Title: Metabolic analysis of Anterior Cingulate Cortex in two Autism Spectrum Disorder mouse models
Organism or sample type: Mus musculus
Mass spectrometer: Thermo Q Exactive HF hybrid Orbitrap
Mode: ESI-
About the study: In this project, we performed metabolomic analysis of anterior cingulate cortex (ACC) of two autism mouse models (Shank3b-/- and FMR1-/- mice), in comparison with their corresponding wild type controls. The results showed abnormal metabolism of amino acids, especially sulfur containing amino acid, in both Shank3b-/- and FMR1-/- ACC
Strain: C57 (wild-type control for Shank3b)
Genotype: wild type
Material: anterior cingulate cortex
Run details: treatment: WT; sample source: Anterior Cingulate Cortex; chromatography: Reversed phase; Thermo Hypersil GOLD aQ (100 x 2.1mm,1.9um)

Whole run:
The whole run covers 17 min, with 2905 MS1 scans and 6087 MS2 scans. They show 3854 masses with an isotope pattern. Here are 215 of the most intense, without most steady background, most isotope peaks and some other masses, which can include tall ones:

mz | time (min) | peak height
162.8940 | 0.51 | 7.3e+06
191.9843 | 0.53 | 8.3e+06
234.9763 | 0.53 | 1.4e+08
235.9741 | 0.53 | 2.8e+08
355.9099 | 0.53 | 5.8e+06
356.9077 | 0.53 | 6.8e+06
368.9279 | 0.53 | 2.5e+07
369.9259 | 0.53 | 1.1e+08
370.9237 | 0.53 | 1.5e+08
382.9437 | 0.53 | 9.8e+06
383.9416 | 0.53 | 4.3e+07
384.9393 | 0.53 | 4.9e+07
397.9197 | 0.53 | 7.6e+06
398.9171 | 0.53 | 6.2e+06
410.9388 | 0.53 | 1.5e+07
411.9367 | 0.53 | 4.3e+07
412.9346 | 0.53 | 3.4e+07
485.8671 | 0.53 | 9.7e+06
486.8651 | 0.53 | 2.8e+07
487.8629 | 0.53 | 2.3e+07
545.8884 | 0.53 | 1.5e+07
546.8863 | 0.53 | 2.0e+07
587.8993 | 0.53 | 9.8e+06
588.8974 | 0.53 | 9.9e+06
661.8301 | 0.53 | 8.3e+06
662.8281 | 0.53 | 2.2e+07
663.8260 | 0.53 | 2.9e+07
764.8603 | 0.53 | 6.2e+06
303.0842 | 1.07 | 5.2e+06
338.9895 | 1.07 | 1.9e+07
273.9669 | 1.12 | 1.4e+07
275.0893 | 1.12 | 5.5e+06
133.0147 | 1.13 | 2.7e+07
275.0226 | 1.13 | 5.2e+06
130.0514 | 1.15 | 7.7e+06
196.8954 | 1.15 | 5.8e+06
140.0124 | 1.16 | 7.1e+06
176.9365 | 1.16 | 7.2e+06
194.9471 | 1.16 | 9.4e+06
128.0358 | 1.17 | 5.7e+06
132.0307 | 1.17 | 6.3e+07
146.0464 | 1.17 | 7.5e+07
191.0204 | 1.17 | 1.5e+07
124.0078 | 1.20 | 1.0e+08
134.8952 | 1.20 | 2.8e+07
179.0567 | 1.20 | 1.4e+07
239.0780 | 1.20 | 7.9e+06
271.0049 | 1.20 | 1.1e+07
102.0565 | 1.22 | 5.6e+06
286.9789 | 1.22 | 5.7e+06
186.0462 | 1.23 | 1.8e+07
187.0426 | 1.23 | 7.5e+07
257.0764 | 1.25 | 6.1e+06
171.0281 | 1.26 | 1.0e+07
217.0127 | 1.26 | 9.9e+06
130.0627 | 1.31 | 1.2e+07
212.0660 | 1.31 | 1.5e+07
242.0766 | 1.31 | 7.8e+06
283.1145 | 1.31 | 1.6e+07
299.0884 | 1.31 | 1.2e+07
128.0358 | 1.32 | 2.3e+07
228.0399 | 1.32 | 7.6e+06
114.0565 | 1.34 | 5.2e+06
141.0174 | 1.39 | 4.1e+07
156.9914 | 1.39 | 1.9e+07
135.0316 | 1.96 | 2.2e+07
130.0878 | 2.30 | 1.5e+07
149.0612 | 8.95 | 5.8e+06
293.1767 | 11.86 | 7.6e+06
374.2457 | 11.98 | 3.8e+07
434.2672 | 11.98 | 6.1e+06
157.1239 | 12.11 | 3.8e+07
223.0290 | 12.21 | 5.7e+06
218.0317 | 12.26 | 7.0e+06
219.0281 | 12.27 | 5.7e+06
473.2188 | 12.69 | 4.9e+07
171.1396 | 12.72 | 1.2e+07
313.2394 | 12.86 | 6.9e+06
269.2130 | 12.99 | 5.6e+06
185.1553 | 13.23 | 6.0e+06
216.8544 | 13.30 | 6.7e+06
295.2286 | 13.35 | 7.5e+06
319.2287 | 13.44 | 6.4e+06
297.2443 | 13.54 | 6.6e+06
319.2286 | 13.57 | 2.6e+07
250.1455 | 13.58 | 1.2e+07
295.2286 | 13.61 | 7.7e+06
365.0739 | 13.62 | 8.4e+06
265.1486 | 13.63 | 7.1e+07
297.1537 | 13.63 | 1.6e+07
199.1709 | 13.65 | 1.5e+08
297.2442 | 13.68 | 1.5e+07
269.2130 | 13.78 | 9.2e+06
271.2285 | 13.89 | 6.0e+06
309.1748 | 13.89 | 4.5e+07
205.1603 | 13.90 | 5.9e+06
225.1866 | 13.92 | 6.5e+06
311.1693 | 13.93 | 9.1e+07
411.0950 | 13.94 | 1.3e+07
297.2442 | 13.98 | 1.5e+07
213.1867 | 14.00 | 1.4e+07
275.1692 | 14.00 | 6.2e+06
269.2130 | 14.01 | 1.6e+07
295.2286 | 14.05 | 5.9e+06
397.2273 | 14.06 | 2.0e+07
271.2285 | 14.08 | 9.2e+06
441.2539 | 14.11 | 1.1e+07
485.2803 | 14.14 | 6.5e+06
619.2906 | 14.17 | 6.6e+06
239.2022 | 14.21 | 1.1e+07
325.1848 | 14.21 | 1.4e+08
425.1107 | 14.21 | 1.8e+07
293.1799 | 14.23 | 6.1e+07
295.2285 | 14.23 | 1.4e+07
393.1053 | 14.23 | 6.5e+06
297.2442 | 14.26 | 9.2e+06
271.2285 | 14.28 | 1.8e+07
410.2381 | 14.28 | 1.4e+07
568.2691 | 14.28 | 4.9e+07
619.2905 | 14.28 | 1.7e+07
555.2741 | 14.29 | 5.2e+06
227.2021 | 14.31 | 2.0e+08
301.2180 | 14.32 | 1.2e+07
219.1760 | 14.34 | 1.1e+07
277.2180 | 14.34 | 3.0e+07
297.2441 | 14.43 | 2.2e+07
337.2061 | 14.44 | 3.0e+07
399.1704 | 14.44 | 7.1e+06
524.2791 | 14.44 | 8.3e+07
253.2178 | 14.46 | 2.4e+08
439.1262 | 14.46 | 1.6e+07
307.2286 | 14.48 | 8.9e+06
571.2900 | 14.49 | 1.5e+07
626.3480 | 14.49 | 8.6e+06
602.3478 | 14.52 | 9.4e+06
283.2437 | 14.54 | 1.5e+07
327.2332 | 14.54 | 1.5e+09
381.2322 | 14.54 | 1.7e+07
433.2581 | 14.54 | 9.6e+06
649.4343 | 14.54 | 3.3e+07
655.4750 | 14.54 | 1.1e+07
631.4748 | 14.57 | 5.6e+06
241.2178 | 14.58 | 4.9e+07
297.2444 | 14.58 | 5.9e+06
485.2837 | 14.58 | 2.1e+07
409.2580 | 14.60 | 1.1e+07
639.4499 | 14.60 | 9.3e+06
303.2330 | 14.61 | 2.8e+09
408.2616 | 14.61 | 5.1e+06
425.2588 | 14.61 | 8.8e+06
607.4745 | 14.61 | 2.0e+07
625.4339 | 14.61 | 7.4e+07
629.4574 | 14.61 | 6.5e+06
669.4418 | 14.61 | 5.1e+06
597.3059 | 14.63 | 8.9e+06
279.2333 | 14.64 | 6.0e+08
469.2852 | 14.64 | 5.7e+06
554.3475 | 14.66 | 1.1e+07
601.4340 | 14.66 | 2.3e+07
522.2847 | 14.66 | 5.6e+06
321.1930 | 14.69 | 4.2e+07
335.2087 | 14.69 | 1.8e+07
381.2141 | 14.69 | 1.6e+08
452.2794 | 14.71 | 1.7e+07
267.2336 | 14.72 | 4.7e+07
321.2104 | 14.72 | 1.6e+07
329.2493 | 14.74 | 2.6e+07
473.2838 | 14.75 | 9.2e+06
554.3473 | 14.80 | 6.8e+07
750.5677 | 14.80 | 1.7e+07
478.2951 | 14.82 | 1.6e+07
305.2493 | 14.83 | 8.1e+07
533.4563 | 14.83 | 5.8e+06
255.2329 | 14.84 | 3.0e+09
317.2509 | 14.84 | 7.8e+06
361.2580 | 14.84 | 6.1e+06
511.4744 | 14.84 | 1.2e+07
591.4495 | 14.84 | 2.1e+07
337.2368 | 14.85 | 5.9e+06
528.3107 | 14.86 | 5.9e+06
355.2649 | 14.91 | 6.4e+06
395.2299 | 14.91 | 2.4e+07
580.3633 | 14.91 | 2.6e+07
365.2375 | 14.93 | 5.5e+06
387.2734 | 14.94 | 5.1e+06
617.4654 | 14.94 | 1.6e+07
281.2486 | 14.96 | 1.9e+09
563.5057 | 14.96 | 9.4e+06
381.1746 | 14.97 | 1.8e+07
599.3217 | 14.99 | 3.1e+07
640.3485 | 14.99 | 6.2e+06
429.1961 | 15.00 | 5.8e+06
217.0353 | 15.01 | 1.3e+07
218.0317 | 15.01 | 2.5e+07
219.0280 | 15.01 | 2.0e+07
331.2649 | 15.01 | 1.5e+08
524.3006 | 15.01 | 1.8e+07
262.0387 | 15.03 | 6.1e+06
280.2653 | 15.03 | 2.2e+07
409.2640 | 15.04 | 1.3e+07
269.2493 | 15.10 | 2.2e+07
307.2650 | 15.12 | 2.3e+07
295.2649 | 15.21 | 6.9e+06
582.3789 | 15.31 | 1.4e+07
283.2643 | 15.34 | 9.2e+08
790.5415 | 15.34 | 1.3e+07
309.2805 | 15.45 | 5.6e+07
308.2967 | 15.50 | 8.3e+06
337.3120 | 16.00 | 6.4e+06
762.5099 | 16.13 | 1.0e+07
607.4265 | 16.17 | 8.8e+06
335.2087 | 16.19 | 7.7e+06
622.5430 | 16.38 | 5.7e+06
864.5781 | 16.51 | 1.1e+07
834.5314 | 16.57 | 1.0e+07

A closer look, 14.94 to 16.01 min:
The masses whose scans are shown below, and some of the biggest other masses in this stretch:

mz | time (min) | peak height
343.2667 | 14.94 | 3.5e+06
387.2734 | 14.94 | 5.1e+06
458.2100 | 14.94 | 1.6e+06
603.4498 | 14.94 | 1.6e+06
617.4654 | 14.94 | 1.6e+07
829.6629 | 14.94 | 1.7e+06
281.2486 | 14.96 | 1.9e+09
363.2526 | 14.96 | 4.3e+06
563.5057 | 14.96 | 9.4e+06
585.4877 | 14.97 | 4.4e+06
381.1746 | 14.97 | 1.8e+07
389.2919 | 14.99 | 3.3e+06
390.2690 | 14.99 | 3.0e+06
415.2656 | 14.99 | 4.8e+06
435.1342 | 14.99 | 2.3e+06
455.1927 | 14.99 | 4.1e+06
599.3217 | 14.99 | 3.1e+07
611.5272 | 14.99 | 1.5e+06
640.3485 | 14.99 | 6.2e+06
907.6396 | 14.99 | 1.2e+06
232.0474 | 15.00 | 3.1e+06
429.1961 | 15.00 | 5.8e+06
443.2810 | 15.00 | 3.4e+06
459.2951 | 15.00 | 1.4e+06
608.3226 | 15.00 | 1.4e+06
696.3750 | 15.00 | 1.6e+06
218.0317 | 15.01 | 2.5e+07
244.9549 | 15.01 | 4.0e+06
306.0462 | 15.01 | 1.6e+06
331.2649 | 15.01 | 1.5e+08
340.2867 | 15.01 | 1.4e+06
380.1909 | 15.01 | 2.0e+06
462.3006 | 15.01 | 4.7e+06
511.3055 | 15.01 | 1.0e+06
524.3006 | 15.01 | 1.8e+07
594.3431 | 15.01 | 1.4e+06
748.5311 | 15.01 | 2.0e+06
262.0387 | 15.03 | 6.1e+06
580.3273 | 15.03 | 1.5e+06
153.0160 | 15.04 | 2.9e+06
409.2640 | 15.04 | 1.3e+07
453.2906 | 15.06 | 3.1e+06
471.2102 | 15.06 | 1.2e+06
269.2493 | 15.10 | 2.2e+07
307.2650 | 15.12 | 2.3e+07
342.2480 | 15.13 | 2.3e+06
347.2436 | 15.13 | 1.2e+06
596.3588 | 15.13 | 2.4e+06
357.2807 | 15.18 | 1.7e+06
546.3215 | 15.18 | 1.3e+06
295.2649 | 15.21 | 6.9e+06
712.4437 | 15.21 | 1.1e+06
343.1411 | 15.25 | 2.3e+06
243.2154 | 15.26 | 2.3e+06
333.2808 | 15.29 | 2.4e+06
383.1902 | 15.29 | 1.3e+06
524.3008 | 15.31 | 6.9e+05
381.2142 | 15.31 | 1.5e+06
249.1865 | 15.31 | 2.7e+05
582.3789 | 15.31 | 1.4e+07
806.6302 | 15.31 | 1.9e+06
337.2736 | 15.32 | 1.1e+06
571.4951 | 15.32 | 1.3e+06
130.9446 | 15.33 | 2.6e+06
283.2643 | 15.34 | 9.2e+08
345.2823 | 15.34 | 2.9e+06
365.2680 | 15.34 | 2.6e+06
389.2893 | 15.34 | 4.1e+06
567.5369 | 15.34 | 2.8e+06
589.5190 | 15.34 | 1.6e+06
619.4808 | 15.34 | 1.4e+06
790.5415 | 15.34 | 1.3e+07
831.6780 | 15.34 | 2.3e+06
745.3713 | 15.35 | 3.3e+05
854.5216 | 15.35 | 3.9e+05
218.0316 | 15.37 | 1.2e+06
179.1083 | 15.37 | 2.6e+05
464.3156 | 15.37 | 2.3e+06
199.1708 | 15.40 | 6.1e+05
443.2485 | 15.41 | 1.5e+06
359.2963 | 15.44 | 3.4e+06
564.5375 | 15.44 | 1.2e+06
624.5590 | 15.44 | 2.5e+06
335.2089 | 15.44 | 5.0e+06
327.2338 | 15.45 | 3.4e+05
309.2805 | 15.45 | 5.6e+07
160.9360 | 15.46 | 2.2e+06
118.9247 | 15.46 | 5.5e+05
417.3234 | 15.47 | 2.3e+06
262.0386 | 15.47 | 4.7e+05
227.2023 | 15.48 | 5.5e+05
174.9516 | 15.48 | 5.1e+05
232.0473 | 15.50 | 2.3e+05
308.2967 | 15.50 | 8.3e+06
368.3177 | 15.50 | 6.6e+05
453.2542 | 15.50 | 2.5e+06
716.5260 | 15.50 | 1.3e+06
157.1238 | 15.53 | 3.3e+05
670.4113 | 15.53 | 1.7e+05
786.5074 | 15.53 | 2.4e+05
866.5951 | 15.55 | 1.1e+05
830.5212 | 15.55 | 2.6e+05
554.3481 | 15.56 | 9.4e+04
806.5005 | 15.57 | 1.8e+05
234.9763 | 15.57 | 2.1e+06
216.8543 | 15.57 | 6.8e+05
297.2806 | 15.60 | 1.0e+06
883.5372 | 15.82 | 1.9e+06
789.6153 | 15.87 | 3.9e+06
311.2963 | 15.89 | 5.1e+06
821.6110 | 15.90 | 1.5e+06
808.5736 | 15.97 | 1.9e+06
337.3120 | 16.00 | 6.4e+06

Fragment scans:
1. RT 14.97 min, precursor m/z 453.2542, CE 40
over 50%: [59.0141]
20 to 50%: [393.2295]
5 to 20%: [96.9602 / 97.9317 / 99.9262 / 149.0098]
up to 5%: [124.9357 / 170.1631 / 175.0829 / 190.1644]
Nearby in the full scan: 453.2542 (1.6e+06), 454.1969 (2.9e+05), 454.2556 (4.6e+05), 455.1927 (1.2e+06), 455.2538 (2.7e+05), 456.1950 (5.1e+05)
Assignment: Formula candidates: C21H41O8S- 0.15. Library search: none.

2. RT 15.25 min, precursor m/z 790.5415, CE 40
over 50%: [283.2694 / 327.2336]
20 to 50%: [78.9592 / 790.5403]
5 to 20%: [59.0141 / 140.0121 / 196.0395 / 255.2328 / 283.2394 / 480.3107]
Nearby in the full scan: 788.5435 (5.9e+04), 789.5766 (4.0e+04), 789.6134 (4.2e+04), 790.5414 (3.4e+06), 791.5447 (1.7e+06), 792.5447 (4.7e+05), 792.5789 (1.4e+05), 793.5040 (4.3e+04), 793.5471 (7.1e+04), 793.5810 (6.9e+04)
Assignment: Likely formula C45H78NO8P ([M-H]-, ion C45H77NO8P-). Class: Glycerophospholipids.
Assigned peaks:
- m/z 59.0141 C2H3O2-
- m/z 78.9592 O3P-
- m/z 140.0121 C2H7NO4P-
- m/z 196.0395 C5H11NO5P-
- m/z 255.2328 C16H31O2-
- m/z 327.2336 C22H31O2-
- m/z 480.3107 C23H47NO7P-
- m/z 790.5403 C45H77NO8P- precursor

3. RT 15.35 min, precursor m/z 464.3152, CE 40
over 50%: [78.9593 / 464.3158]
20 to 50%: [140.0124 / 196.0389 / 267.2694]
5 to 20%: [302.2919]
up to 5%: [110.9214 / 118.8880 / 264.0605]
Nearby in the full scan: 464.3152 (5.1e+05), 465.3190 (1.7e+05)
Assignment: Ion formula C23H47NO6P-; adduct and structure open.
Assigned peaks:
- m/z 78.9593 O3P-
- m/z 140.0124 C2H7NO4P-
- m/z 196.0389 C5H11NO5P-
- m/z 267.2694 C18H35O-
- m/z 464.3158 C23H47NO6P- precursor

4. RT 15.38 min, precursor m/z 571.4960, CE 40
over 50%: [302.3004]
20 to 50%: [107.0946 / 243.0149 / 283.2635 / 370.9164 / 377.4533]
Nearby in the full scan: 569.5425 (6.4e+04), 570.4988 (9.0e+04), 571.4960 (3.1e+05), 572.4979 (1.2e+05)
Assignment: Tentative composition C34H67O6-. This scan alone may not settle the call. Some main peaks are unassigned, so the spectrum may be mixed.

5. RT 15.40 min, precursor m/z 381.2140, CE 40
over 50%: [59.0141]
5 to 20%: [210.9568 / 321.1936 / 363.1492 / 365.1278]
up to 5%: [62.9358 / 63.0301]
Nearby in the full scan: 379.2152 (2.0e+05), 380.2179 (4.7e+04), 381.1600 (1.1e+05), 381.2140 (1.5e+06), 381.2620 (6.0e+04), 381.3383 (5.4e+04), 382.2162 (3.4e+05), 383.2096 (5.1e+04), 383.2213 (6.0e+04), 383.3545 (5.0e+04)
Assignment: Mass differences fit C2H4O2 to 321.1936. Formula candidates: C17H33O9- 0.71. Under C17H33O9-: assigned ions: 321.1936 C15H29O7-, 59.0141 C2H3O2-. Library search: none.

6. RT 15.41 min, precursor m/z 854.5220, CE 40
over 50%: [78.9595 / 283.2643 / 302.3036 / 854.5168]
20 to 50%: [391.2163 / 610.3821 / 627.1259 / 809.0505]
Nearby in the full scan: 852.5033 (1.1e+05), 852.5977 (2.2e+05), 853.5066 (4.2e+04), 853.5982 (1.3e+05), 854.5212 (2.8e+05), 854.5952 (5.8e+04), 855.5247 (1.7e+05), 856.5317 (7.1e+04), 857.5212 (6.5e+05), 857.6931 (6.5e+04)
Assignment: Tentatively the lipid PS 37:5 (C43H74NO10P, [M+CH3COO]-).

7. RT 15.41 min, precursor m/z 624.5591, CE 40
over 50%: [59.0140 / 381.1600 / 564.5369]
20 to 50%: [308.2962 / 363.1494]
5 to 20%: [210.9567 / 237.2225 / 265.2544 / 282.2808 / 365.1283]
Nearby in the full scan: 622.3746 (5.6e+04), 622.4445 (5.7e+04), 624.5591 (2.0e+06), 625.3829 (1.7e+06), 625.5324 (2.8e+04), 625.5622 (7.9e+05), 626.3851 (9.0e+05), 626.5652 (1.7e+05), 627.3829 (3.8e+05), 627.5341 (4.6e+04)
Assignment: Likely formula C36H71NO3 ([M+CH3COO]-, ion C38H74NO5-). Class: Sphingolipids.
Assigned peaks:
- m/z 59.0140 C2H3O2-
- m/z 237.2225 C16H29O-
- m/z 265.2544 C18H33O-
- m/z 282.2808 C18H36NO-
- m/z 308.2962 C20H38NO-
- m/z 564.5369 C36H70NO3-

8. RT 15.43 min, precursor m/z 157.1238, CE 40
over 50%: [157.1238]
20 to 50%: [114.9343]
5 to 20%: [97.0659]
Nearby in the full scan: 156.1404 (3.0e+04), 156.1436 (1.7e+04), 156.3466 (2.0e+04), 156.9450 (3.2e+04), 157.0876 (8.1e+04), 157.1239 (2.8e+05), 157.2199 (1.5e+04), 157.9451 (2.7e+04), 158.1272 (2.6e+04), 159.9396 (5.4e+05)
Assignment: Likely formula C9H18O2 ([M-H]-, ion C9H17O2-).

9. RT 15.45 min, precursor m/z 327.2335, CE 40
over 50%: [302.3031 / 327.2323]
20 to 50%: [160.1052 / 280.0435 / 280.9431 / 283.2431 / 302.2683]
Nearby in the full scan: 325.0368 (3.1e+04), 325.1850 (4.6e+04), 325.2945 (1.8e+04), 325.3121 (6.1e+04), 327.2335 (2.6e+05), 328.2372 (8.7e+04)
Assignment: Tentative composition C22H31O2-. This scan alone may not settle the call. Some main peaks are unassigned, so the spectrum may be mixed.

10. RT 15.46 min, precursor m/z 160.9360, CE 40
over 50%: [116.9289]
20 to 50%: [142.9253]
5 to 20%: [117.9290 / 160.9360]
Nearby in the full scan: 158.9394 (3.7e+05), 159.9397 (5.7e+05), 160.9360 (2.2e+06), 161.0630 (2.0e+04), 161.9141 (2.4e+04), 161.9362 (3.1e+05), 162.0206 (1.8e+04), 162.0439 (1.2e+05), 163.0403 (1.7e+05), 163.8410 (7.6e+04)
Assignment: Reads as inorganic or metal-containing ion.

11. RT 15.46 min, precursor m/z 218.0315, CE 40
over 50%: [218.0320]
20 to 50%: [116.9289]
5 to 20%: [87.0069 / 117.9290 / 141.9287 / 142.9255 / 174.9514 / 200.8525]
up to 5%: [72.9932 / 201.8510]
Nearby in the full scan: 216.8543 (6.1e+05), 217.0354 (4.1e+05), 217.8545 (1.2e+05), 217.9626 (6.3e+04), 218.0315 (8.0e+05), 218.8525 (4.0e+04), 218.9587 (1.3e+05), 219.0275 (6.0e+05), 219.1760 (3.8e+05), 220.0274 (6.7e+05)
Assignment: Reads as inorganic or metal-containing ion.

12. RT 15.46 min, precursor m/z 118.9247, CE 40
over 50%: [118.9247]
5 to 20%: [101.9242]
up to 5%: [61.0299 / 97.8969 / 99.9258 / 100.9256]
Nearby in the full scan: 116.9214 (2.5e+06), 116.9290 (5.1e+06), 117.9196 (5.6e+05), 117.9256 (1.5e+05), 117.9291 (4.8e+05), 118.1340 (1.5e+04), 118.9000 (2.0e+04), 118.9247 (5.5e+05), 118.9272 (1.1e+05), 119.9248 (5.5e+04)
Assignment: Reads as inorganic or metal-containing ion.

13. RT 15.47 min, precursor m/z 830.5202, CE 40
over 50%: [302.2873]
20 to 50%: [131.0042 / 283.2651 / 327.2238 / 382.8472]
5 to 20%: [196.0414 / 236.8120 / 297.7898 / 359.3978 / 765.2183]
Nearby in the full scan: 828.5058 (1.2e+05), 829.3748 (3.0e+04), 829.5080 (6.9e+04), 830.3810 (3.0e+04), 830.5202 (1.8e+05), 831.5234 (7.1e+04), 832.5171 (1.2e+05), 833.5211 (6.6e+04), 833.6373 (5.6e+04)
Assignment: Likely the lipid PE 34:1 (C39H76NO8P, [M+CF3COO]-). Another ion of the same compound would help confirm this.
Assigned peaks:
- m/z 283.2651 C18H35O2-
- m/z 302.2873 C18H37FNO-

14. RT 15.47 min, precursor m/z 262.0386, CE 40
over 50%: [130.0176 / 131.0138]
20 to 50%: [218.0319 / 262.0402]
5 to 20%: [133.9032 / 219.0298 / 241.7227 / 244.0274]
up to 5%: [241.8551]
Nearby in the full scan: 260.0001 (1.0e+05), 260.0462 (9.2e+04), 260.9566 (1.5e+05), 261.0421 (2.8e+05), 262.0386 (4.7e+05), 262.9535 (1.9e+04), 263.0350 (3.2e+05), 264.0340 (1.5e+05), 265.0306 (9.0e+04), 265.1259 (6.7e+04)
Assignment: Reads as metal adduct ion.

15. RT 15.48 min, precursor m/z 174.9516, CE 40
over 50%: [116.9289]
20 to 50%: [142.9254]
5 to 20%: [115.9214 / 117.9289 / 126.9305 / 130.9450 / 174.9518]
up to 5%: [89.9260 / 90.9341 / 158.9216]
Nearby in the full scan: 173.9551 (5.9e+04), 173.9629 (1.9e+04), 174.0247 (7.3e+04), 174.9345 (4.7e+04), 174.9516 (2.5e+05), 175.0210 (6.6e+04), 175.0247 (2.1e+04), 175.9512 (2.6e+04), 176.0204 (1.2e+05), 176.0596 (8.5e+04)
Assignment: Reads as inorganic or metal-containing ion.

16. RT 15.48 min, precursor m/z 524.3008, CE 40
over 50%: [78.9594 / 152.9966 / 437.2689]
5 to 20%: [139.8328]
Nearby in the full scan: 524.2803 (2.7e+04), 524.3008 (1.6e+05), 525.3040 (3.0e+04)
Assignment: Likely the lipid LPS 18:0 (C24H48NO9P, [M-H]-).
Assigned peaks:
- m/z 78.9594 O3P-
- m/z 152.9966 C3H6O5P-
- m/z 437.2689 C21H42O7P-

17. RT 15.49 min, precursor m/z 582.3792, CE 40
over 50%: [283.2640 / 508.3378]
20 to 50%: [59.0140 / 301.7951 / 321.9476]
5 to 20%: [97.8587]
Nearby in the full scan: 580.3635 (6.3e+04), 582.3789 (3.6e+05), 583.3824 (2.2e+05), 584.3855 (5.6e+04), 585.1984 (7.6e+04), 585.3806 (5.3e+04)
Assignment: Ion formula C28H57NO9P-; adduct and structure open. This scan alone may not settle the call.

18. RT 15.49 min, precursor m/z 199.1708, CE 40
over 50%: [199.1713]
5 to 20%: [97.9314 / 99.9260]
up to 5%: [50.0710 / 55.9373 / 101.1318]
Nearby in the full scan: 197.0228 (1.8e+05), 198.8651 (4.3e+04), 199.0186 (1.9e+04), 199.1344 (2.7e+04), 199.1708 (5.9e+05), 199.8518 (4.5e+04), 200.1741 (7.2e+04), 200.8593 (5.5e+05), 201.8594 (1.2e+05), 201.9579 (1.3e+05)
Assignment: Tentative composition C12H23O2-. This scan alone may not settle the call.

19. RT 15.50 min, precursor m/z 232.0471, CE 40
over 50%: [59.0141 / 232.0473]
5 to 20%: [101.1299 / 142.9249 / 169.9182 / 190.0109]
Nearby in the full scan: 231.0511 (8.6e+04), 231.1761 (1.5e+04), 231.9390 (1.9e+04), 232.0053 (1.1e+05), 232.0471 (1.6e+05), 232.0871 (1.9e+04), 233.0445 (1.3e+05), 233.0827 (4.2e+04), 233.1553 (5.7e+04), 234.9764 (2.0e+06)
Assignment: Formula candidates: C8H10NO7- 0.22. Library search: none. The spectrum may be mixed.

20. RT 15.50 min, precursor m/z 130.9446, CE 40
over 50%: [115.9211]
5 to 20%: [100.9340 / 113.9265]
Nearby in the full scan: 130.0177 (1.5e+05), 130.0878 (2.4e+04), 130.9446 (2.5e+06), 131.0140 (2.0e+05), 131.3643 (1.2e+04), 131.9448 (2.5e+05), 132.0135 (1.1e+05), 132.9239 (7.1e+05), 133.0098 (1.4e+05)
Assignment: Reads as inorganic or metal-containing ion.

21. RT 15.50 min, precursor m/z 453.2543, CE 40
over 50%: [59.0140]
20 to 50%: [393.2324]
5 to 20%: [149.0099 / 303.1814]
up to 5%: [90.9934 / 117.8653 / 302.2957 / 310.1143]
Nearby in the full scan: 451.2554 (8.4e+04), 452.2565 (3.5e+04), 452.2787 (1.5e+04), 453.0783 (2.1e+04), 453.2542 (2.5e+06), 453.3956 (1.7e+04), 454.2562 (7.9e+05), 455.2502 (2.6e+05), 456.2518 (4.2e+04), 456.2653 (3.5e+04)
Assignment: Mass differences fit C2H4O2 to 393.2324. Formula candidates: C21H41O8S- 0.22. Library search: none.

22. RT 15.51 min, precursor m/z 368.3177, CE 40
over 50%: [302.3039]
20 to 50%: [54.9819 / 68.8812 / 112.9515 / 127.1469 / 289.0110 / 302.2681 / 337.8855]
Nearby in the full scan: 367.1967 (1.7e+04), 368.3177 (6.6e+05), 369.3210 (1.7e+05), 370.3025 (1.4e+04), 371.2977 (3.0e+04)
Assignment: Tentative composition C22H42NO3-. This scan alone may not settle the call. Some main peaks are unassigned, so the spectrum may be mixed.

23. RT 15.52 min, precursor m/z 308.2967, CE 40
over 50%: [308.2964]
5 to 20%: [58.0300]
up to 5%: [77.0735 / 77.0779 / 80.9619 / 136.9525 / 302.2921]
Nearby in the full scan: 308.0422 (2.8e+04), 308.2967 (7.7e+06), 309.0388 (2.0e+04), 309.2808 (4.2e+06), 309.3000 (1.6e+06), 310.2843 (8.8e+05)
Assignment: Tentative composition C20H38NO-. This scan alone may not settle the call.
Assigned peaks:
- m/z 58.0300 C2H4NO-
- m/z 308.2964 C20H38NO- precursor

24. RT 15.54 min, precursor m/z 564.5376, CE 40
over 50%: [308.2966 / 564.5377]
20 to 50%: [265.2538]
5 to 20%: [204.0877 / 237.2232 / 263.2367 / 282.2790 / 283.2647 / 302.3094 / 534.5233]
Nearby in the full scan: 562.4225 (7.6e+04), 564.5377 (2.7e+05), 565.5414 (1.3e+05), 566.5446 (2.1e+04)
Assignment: Appears at about the same time as scan 7, and the two masses fit one molecule, C36H71NO3, as [M+CH3COO]- there and [M-H]- here. C36H71NO3, seen as [M-H]-: Cer 36:1;O2. Sum composition; the individual chains are not resolved.
Assigned peaks:
- m/z 237.2232 C16H29O-
- m/z 265.2538 C18H33O-
- m/z 283.2647 C18H35O2-
- m/z 308.2966 C20H38NO-
- m/z 564.5377 C36H70NO3- precursor

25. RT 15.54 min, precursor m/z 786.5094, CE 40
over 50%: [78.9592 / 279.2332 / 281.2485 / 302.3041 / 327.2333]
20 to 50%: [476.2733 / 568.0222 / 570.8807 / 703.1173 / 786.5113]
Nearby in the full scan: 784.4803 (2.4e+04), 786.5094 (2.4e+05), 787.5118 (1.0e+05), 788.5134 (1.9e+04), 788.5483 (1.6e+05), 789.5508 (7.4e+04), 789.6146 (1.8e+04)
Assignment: Ion formula C45H73NO8P-; adduct and structure open.

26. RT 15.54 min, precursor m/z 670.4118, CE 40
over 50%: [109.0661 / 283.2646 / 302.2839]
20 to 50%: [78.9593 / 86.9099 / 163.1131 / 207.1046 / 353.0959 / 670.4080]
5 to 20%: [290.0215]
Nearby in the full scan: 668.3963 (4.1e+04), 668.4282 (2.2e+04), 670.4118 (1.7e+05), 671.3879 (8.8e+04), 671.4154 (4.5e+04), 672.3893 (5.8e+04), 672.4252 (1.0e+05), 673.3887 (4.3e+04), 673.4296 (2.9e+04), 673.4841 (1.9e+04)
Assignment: No confident formula. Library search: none.

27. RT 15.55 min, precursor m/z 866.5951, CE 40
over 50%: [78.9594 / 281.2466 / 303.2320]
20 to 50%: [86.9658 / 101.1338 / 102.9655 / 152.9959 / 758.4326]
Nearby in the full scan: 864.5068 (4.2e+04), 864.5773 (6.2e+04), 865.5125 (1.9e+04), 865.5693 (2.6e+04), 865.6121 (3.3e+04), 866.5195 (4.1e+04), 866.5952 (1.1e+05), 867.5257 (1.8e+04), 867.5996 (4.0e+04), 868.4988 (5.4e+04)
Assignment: Tentative composition C48H85NO10P-. This scan alone may not settle the call.

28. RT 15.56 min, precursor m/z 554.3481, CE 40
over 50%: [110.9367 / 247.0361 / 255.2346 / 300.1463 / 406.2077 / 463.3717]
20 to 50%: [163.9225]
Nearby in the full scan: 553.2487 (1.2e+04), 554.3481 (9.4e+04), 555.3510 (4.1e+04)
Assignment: Tentative composition C26H53NO9P-.

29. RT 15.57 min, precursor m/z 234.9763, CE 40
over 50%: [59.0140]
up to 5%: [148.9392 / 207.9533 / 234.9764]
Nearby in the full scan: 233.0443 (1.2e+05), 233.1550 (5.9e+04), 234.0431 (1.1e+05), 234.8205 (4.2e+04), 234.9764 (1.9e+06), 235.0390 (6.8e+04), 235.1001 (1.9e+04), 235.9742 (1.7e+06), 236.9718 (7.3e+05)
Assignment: Formula candidates: C6H4ClN2O6- 0.10. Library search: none.

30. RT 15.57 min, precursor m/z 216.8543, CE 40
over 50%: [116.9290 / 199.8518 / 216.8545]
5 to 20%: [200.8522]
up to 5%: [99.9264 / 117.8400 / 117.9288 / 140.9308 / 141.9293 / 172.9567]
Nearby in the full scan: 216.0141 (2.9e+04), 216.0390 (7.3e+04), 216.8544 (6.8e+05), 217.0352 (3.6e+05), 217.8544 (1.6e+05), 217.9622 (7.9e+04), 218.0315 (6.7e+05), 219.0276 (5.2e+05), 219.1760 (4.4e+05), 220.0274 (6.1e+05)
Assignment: Reads as inorganic or metal-containing ion.

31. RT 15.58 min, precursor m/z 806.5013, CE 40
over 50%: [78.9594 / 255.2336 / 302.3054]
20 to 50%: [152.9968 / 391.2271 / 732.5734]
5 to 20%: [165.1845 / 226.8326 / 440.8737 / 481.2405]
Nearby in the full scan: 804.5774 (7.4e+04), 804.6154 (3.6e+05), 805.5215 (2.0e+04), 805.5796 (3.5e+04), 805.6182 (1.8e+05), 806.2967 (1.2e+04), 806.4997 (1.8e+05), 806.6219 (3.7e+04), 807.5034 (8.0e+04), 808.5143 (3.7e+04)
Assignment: Likely formula C44H74NO10P ([M-H]-, ion C44H73NO10P-). Class: Glycerophospholipids. This scan alone may not settle the call.
Assigned peaks:
- m/z 78.9594 O3P-
- m/z 152.9968 C3H6O5P-
- m/z 255.2336 C16H31O2-
- m/z 391.2271 C19H36O6P-

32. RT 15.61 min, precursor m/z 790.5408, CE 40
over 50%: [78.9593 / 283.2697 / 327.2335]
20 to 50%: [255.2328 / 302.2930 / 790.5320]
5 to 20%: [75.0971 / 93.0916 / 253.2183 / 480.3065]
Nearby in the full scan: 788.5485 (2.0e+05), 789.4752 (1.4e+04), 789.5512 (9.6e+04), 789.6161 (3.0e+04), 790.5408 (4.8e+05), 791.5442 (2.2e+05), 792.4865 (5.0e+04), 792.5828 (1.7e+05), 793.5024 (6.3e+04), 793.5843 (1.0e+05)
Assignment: Ion formula C45H77NO8P-; adduct and structure open. This scan alone may not settle the call.

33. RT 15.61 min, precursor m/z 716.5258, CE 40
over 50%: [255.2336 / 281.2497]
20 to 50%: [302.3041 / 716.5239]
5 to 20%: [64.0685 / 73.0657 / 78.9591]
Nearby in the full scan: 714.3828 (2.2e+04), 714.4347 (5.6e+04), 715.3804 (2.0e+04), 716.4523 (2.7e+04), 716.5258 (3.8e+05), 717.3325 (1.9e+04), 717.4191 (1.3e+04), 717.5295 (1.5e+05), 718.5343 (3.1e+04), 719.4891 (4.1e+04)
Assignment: Comes out with scan 13, and the two masses fit one molecule, C39H76NO8P, as [M+CF3COO]- there and [M-H]- here. Tentatively the lipid PE 34:1 (C39H76NO8P, [M-H]-).
Assigned peaks:
- m/z 73.0657 C4H9O-
- m/z 78.9591 O3P-
- m/z 255.2336 C16H31O2-
- m/z 281.2497 C18H33O2-
- m/z 716.5239 C39H75NO8P- precursor

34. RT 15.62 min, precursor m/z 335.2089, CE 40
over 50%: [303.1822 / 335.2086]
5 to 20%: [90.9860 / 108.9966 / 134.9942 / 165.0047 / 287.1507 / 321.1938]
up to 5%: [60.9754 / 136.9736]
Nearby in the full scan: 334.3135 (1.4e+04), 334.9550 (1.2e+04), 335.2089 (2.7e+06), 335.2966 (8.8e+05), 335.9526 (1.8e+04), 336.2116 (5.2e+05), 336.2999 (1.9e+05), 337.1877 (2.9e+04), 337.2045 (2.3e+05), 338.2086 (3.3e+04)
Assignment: Mass differences fit CH4O to 303.1822. Formula candidates: C16H31O7- 0.80. Under C16H31O7-: fragments: 303.1822 C15H27O6-, 287.1507 C14H23O6-, 165.0047 C4H5O7-, 134.9942 C3H3O6-. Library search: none.

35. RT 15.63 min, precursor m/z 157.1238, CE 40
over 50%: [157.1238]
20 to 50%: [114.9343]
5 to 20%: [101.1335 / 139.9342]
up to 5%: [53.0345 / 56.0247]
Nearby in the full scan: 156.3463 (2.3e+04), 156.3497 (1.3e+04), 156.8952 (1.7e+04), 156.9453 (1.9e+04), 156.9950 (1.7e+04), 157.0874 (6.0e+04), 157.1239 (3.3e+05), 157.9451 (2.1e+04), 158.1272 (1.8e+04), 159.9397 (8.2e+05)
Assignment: Ion formula C9H17O2-; adduct and structure open.

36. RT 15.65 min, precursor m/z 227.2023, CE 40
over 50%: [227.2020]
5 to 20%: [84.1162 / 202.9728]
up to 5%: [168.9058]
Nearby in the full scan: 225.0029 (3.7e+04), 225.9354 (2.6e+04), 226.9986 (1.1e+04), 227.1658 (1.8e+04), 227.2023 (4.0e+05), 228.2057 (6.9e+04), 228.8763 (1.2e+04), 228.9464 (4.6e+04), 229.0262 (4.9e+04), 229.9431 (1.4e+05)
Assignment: Tentative composition C14H27O2-.

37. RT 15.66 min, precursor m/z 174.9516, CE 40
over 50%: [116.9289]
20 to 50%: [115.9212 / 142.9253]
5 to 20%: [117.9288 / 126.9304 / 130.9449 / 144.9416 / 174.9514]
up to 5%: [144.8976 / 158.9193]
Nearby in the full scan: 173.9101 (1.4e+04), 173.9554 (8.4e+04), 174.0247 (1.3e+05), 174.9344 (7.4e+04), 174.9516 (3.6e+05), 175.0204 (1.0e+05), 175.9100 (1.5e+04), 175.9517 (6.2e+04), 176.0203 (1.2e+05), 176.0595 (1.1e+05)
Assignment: Reads as inorganic or metal-containing ion.

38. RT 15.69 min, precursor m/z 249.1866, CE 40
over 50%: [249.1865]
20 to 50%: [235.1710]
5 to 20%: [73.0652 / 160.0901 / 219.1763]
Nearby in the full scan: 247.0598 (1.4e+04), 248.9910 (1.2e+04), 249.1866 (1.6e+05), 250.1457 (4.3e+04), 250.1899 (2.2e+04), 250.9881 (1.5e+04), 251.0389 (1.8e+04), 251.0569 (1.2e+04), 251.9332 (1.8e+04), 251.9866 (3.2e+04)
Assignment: Likely formula C16H26O2 ([M-H]-, ion C16H25O2-).
Structure candidates for C16H26O2 [M-H]-, most likely first:
- 2,6-ditert-butyl-4-(methoxymethyl)phenol, COCc1cc(C(C)(C)C)c(O)c(C(C)(C)C)c1 (43%)
- something else (57%)
Assigned peaks:
- m/z 73.0652 C4H9O-
- m/z 160.0901 C11H12O-•
- m/z 219.1763 C15H23O-
- m/z 235.1710 C15H23O2-
- m/z 249.1865 C16H25O2- precursor

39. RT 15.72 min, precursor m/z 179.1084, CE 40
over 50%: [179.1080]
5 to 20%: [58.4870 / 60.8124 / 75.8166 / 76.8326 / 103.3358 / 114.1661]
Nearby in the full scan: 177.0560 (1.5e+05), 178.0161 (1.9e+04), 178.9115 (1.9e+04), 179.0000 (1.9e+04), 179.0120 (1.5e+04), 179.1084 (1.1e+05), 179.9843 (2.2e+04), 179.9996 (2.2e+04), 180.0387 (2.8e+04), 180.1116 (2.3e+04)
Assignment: Ion formula C11H15O2-; adduct and structure open. This scan alone may not settle the call.

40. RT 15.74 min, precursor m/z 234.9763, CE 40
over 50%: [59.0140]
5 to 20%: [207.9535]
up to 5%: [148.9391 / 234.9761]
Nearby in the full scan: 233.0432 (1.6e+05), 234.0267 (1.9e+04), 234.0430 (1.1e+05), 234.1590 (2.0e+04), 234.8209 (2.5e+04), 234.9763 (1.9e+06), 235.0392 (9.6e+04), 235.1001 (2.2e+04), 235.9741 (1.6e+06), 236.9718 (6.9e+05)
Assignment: Formula candidates: C6H4ClN2O6- 0.10. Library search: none.

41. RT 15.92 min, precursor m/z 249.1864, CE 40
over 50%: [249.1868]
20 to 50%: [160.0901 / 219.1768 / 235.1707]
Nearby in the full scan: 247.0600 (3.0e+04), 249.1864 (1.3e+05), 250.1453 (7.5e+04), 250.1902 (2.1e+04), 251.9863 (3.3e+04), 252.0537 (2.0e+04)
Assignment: Likely formula C16H26O2 ([M-H]-, ion C16H25O2-). Class: Benzene and substituted derivatives.
Structure candidates for C16H26O2 [M-H]-, most likely first:
- 2,6-ditert-butyl-4-(methoxymethyl)phenol, COCc1cc(C(C)(C)C)c(O)c(C(C)(C)C)c1 (28%)
- 4-(methoxymethyl)-2,6-bis(2-methylpropyl)phenol, COCc1cc(CC(C)C)c(O)c(CC(C)C)c1 (6%)
- Cc1cc(C(C)(C)CC(C)(C)C)cc(CO)c1O (6%)
- 2,6-di(butan-2-yl)-4-(methoxymethyl)phenol, CCC(C)c1cc(COC)cc(C(C)CC)c1O (4%)
- something else (56%)
Assigned peaks:
- m/z 160.0901 C11H12O-•
- m/z 219.1768 C15H23O-
- m/z 235.1707 C15H23O2-
- m/z 249.1868 C16H25O2- precursor

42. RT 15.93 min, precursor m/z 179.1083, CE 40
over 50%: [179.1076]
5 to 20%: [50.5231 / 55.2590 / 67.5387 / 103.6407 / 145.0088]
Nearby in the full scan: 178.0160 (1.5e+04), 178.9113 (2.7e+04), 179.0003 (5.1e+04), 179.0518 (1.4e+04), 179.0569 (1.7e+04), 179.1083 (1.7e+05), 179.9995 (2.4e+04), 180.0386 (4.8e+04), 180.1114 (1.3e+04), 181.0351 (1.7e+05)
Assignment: Tentative composition C11H15O2-. This scan alone may not settle the call.

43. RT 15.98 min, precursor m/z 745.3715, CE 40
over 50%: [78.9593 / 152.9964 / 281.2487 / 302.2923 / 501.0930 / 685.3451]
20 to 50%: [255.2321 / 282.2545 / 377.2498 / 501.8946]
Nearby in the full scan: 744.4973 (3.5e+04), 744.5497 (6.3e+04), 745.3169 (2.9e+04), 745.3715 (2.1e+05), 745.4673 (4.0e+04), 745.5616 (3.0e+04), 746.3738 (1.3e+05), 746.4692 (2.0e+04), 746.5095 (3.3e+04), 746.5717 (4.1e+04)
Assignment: No confident formula. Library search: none.

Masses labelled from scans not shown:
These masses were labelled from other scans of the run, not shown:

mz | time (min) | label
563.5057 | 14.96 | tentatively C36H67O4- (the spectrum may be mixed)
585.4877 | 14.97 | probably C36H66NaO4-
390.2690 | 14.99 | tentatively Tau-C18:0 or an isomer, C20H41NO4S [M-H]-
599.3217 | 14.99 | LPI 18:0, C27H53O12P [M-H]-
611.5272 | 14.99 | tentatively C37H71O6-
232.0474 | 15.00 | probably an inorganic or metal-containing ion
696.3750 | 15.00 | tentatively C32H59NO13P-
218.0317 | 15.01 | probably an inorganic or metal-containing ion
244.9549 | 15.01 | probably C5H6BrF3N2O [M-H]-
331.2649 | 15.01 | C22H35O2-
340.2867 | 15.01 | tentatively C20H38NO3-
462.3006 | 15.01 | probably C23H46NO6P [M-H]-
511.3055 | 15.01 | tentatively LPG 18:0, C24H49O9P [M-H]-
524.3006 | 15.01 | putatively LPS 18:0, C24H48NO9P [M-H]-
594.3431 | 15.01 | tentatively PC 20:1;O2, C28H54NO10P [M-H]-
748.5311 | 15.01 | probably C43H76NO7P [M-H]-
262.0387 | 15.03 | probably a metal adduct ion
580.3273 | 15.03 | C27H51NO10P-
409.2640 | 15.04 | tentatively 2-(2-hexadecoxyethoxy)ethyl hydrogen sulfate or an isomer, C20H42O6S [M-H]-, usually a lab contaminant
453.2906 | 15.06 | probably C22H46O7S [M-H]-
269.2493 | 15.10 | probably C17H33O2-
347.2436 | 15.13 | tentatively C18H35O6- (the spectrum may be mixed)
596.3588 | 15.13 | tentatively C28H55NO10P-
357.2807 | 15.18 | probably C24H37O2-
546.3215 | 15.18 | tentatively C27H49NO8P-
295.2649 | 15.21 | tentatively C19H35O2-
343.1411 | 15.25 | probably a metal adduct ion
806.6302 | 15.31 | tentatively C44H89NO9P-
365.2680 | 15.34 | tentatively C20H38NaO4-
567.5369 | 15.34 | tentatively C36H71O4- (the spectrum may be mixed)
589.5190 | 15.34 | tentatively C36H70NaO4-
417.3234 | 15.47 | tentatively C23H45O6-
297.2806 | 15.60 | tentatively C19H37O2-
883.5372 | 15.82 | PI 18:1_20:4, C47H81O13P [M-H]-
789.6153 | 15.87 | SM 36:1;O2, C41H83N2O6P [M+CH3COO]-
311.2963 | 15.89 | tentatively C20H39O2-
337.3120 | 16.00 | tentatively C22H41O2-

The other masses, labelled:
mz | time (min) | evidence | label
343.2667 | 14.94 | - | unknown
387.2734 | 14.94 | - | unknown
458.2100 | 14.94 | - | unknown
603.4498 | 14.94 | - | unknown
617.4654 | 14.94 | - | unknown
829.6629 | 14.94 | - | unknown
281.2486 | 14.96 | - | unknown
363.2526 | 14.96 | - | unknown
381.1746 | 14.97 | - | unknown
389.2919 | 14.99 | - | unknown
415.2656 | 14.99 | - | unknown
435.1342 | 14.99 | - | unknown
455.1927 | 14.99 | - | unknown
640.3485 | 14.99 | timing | probably [M+HCOO]- of the molecule that gives 594.3431 (tentatively PC 20:1;O2)
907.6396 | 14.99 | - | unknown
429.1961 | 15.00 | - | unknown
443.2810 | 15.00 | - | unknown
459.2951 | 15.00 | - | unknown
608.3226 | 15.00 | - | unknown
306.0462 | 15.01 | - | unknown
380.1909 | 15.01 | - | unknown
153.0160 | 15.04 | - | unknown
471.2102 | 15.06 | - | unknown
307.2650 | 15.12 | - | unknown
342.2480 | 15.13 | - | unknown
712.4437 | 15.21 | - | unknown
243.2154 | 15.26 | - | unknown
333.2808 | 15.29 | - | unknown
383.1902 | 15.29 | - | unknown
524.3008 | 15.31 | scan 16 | likely LPS 18:0, C24H48NO9P [M-H]-
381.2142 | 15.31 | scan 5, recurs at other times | unknown (perhaps background, or a peak's tail)
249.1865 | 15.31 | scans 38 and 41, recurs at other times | probably C16H26O2 [M-H]- (perhaps background, or a peak's tail)
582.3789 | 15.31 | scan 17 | probably C28H57NO9P-
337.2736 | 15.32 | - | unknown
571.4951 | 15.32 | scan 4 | tentatively C34H67O6- (the spectrum may be mixed)
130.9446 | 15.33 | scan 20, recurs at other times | probably an inorganic or metal-containing ion (perhaps background, or a peak's tail)
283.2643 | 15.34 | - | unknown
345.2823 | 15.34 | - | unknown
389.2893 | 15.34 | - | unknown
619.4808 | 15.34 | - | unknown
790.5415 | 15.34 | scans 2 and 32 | probably C45H78NO8P [M-H]-
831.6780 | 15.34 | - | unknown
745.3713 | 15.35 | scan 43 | unknown
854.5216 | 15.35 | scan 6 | tentatively PS 37:5, C43H74NO10P [M+CH3COO]-
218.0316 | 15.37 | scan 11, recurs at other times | probably an inorganic or metal-containing ion (perhaps background, or a peak's tail)
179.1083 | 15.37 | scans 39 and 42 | probably C11H15O2-
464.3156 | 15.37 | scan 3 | C23H47NO6P-
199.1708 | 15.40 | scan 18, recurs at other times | tentatively C12H23O2- (perhaps background, or a peak's tail)
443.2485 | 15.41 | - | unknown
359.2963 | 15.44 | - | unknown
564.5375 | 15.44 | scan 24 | putatively Cer 36:1;O2, C36H71NO3 [M-H]-
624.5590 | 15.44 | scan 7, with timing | probably [M+CH3COO]- of the molecule that gives 564.5375 (putatively Cer 36:1;O2)
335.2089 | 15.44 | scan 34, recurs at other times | unknown (perhaps background, or a peak's tail)
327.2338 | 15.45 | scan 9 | tentatively C22H31O2- (the spectrum may be mixed)
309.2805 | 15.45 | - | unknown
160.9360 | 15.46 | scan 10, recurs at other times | probably an inorganic or metal-containing ion (perhaps background, or a peak's tail)
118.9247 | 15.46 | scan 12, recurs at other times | probably an inorganic or metal-containing ion (perhaps background, or a peak's tail)
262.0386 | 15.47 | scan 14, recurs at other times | probably a metal adduct ion (perhaps background, or a peak's tail)
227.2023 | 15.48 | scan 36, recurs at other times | tentatively C14H27O2- (perhaps background, or a peak's tail)
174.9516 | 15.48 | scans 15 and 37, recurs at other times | probably an inorganic or metal-containing ion (perhaps background, or a peak's tail)
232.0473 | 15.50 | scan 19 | unknown
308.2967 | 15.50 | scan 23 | tentatively C20H38NO-
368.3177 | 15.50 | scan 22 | tentatively C22H42NO3- (the spectrum may be mixed)
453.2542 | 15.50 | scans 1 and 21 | unknown
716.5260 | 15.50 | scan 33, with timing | probably [M-H]- of the molecule that gives 830.5212 (likely PE 34:1)
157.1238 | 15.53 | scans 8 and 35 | probably C9H18O2 [M-H]-
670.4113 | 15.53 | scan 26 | unknown
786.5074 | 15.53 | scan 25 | probably C45H73NO8P-
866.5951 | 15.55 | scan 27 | tentatively C48H85NO10P-
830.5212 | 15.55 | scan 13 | likely PE 34:1, C39H76NO8P [M+CF3COO]-
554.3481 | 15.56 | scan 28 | tentatively C26H53NO9P-
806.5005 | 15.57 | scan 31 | probably C44H74NO10P [M-H]-
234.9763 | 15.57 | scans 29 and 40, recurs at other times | unknown (perhaps background, or a peak's tail)
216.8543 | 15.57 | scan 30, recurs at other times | probably an inorganic or metal-containing ion (perhaps background, or a peak's tail)
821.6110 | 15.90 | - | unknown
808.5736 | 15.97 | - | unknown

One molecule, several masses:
- At 15.01 min, 2 masses probably come from one molecule, tentatively PC 20:1;O2 (C28H54NO10P): 594.3431 [M-H]- and 640.3485 [M+HCOO]-.
- At 15.44 min, 2 masses probably come from one molecule, putatively Cer 36:1;O2 (C36H71NO3): 564.5375 [M-H]- and 624.5590 [M+CH3COO]-.
- At 15.55 min, 2 masses probably come from one molecule, likely PE 34:1 (C39H76NO8P): 830.5212 [M+CF3COO]- and 716.5260 [M-H]-.